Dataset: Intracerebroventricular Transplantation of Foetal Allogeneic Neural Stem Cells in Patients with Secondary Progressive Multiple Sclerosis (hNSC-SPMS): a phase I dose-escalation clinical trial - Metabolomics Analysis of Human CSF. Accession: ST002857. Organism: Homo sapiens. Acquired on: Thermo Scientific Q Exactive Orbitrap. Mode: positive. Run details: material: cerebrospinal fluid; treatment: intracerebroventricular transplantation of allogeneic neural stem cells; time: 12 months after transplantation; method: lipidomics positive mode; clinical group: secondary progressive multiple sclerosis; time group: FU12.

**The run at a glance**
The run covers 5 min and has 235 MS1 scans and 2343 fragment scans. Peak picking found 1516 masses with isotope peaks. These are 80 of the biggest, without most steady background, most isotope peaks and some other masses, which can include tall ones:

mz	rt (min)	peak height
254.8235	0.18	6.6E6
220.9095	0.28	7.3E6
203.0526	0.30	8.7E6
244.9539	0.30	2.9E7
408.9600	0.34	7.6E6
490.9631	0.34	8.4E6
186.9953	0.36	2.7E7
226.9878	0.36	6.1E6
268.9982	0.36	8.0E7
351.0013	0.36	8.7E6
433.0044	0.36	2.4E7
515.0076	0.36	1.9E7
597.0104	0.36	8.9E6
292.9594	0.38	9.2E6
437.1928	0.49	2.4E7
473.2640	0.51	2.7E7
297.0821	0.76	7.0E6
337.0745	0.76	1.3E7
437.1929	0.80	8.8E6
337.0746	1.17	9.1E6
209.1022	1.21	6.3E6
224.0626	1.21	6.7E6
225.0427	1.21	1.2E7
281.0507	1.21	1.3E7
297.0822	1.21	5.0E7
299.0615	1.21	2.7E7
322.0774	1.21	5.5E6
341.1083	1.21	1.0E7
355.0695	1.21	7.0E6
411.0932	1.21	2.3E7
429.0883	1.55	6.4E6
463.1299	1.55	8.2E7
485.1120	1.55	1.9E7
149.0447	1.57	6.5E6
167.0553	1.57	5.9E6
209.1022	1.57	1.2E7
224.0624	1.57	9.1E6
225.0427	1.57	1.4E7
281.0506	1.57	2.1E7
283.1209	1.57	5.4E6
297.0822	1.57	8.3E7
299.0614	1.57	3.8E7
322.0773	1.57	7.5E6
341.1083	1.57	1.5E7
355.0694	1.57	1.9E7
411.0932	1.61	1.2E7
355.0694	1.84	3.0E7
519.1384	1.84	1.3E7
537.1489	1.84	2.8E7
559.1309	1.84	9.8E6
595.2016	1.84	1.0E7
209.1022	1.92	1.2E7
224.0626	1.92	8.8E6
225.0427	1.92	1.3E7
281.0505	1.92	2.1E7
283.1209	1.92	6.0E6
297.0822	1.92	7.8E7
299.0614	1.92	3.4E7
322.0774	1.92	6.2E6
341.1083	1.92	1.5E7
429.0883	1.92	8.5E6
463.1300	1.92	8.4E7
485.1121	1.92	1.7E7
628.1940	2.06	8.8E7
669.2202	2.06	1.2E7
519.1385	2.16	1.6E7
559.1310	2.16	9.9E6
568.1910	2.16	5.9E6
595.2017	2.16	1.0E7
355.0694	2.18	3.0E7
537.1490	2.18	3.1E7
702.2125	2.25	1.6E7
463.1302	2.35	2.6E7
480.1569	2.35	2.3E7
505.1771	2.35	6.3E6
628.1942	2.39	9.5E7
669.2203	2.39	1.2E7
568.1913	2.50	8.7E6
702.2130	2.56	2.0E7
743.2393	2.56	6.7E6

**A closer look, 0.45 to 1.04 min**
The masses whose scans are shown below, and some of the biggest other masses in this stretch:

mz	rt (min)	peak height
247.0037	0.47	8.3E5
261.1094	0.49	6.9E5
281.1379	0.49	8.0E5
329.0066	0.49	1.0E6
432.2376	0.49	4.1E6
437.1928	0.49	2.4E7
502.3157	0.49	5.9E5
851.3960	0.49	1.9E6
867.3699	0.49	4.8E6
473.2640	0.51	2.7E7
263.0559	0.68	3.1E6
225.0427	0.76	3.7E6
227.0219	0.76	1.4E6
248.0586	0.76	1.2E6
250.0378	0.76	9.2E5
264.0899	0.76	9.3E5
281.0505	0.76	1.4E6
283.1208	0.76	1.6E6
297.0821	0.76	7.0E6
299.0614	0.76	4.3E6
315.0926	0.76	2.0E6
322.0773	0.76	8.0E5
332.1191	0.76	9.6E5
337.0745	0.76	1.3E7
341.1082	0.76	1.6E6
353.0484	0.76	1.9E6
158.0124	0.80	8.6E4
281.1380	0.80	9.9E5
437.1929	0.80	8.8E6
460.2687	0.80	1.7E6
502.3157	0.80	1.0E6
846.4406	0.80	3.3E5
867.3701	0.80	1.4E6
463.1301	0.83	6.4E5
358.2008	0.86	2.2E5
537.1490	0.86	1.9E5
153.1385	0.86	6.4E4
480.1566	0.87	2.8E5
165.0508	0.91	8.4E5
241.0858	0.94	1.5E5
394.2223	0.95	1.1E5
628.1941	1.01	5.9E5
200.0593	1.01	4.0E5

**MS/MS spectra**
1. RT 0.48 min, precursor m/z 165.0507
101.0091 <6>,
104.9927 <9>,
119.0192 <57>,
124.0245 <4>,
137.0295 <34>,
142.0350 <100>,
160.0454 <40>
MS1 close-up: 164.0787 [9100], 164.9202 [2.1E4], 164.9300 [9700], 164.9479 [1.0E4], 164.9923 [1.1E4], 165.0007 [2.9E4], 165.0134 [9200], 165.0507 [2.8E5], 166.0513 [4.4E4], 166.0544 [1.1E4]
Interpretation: Reads as magnesium adduct ion (MgC6H9N2O2+). Confidence 0.94.

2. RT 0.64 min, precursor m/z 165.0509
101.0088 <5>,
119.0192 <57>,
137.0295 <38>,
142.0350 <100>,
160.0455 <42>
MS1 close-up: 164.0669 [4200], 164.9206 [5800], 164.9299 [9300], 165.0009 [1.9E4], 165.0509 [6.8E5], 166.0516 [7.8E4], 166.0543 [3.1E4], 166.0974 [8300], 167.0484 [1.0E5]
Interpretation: Reads as magnesium adduct ion (MgC6H9N2O2+). Confidence 0.76.

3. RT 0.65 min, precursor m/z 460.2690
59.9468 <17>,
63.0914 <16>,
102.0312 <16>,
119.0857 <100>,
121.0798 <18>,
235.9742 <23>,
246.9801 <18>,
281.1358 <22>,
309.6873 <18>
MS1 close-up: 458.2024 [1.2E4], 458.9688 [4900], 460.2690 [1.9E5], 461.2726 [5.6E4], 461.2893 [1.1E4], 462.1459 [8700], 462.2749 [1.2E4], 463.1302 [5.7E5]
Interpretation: Tentative composition C26H38NO6+. A better scan would help confirm this.

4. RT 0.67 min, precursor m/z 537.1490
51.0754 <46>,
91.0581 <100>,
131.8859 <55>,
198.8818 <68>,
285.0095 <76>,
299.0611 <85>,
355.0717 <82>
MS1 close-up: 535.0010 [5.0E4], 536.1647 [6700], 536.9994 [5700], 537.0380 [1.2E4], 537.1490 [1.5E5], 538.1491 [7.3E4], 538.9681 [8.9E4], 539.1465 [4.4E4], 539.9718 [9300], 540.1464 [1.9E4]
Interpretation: Reads as siloxane background ion. Confidence 0.95.

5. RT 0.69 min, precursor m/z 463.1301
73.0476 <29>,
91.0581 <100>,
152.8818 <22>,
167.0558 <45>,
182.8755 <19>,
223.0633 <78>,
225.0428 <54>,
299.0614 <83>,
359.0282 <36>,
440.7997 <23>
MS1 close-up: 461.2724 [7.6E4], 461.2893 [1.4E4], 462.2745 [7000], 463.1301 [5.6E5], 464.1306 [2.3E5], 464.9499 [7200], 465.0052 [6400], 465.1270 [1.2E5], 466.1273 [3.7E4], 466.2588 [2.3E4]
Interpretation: Reads as siloxane background ion. Confidence 0.90.

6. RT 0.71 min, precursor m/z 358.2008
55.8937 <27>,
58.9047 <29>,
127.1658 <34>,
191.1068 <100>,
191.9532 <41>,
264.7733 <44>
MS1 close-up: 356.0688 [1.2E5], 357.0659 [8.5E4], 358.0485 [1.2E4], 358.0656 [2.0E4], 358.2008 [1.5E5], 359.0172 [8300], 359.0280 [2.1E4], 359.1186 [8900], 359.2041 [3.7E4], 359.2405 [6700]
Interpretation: Tentative composition C21H28NO4+. Some main peaks are unassigned, so the spectrum may be mixed.

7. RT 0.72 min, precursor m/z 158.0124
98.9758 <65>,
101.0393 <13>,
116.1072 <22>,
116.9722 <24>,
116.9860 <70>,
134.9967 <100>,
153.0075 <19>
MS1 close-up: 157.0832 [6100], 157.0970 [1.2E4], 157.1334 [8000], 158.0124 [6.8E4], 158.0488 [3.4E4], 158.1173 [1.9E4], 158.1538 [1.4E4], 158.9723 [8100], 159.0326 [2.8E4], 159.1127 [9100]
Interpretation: Reads as inorganic or metal-containing ion. Confidence 0.80. The spectrum may be mixed.

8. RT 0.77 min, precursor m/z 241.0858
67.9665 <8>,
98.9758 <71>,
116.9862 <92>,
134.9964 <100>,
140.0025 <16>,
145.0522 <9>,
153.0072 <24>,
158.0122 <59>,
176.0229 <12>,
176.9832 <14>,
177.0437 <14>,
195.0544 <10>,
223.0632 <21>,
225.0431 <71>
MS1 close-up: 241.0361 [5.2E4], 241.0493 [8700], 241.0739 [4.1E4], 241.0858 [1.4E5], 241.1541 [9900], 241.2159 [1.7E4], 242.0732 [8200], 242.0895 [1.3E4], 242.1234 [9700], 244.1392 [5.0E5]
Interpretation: Reads as calcium adduct ion (CaC9H17N2O3+). Confidence 0.76. The spectrum may be mixed.

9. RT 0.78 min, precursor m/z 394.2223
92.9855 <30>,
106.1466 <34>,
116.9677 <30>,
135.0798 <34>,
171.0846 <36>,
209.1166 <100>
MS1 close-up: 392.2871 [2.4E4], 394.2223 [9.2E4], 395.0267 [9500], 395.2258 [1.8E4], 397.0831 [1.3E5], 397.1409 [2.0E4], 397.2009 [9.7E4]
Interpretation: Tentative composition C21H32NO6+.

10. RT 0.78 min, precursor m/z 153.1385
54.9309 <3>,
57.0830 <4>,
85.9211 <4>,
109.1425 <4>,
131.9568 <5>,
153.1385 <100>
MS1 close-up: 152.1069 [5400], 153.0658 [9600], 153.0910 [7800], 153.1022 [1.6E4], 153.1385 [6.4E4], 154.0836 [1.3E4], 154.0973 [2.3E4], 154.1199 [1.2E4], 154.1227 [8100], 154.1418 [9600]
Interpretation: Ion formula C9H17N2+; adduct and structure open. A better scan would help confirm this.

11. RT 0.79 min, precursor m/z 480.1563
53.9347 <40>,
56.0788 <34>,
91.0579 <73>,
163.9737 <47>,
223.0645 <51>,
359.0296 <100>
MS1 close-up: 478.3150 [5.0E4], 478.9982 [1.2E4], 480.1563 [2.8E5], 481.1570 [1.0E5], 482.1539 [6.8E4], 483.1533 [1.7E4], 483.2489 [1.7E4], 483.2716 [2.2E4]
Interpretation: Reads as siloxane background ion. A better scan would help confirm this. Confidence 0.93.

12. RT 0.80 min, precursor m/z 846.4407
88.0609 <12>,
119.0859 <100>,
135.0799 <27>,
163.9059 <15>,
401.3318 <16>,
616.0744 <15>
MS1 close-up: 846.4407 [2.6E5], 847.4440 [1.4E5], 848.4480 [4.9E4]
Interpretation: Tentatively Dimethyldibenzylidene sorbitol, Cc1ccc(C2OC3COC(c4ccc(C)c(C)c4)OC3C(C(O)CO)O2)cc1C (C24H30O6, [2M+NH4]+). Another ion of the same compound would help confirm this. Confidence 0.63.
Peak formulas, by exact mass:
  401.3318 = C26H43NO2+•
  135.0799 = C9H11O+
  119.0859 = C9H11+

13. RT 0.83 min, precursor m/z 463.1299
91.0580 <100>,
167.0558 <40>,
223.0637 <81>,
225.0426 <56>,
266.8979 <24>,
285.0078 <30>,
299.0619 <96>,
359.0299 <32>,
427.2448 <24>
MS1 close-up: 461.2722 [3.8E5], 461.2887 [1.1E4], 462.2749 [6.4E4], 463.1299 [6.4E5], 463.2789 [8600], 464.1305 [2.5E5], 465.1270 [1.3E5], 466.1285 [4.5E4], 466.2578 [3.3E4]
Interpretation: Reads as siloxane background ion. Confidence 0.90.

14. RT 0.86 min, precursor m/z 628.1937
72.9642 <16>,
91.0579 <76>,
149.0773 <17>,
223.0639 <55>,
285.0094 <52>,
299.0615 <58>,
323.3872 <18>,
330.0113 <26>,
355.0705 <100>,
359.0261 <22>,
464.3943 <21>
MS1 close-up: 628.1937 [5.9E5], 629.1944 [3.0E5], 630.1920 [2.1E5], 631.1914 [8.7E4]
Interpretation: Reads as siloxane background ion. Confidence 0.95.

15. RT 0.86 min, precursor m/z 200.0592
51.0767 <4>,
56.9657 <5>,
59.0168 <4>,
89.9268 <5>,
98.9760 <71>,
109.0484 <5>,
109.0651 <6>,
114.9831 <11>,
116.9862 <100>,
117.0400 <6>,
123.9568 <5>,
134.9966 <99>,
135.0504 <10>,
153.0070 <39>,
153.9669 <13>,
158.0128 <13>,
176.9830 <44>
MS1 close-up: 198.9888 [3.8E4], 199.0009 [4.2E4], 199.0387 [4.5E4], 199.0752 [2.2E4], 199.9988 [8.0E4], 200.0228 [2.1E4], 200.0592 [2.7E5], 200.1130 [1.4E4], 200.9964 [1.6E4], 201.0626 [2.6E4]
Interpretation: Reads as calcium adduct ion (CaC8H13N2Na+). Confidence 0.68.

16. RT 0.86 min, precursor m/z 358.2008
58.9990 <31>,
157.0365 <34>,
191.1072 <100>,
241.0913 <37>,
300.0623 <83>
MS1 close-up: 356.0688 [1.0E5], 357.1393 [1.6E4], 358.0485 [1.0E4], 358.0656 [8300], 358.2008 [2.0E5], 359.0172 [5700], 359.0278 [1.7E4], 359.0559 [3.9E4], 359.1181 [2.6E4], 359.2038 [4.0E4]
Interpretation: Tentative composition C21H28NO4+.

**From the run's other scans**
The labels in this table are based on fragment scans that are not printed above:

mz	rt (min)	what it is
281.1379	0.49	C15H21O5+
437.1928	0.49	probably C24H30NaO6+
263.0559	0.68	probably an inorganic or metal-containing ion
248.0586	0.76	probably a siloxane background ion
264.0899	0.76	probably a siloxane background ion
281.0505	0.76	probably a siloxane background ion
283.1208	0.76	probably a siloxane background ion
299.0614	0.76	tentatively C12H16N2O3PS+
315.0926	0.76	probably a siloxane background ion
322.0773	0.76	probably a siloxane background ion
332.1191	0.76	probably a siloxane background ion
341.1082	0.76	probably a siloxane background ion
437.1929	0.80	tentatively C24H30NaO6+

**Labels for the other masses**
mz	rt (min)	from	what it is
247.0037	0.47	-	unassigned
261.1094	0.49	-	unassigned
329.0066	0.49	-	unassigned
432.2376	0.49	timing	probably [M+NH4]+ of the molecule that gives 437.1928 (C24H30O6)
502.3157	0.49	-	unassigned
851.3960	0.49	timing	probably [2M+Na]+ of the molecule that gives 437.1928 (C24H30O6)
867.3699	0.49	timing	probably [2M+K]+ of the molecule that gives 437.1928 (C24H30O6)
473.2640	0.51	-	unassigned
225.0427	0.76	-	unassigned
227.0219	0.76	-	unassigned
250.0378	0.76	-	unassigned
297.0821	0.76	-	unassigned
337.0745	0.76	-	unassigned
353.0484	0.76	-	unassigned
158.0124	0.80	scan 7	probably an inorganic or metal-containing ion
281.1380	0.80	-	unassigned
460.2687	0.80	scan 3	tentatively C26H38NO6+
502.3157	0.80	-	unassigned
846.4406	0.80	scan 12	tentatively Dimethyldibenzylidene sorbitol, C24H30O6 [2M+NH4]+
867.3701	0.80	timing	probably [2M+K]+ of the molecule that gives 846.4406 (tentatively Dimethyldibenzylidene sorbitol)
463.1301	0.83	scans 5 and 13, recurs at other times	probably a siloxane background ion (perhaps background, or a peak's tail)
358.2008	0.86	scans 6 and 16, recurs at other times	tentatively C21H28NO4+ (the spectrum may be mixed) (perhaps background, or a peak's tail)
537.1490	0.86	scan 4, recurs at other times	probably a siloxane background ion (perhaps background, or a peak's tail)
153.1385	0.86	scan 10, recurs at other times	probably C9H17N2+ (perhaps background, or a peak's tail)
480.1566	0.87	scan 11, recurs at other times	probably a siloxane background ion (perhaps background, or a peak's tail)
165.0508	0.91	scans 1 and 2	probably a magnesium adduct ion
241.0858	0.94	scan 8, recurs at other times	probably a calcium adduct ion (perhaps background, or a peak's tail)
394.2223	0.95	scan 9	tentatively C21H32NO6+
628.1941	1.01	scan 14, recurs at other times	probably a siloxane background ion (perhaps background, or a peak's tail)
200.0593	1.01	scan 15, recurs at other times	probably a calcium adduct ion (perhaps background, or a peak's tail)

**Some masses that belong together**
- At 0.49 min, 4 masses probably come from one molecule, C24H30O6: 437.1928 [M+Na]+, 432.2376 [M+NH4]+, 851.3960 [2M+Na]+ and 867.3699 [2M+K]+.
- At 0.80 min, 2 masses probably come from one molecule, tentatively Dimethyldibenzylidene sorbitol (C24H30O6): 846.4406 [2M+NH4]+ and 867.3701 [2M+K]+.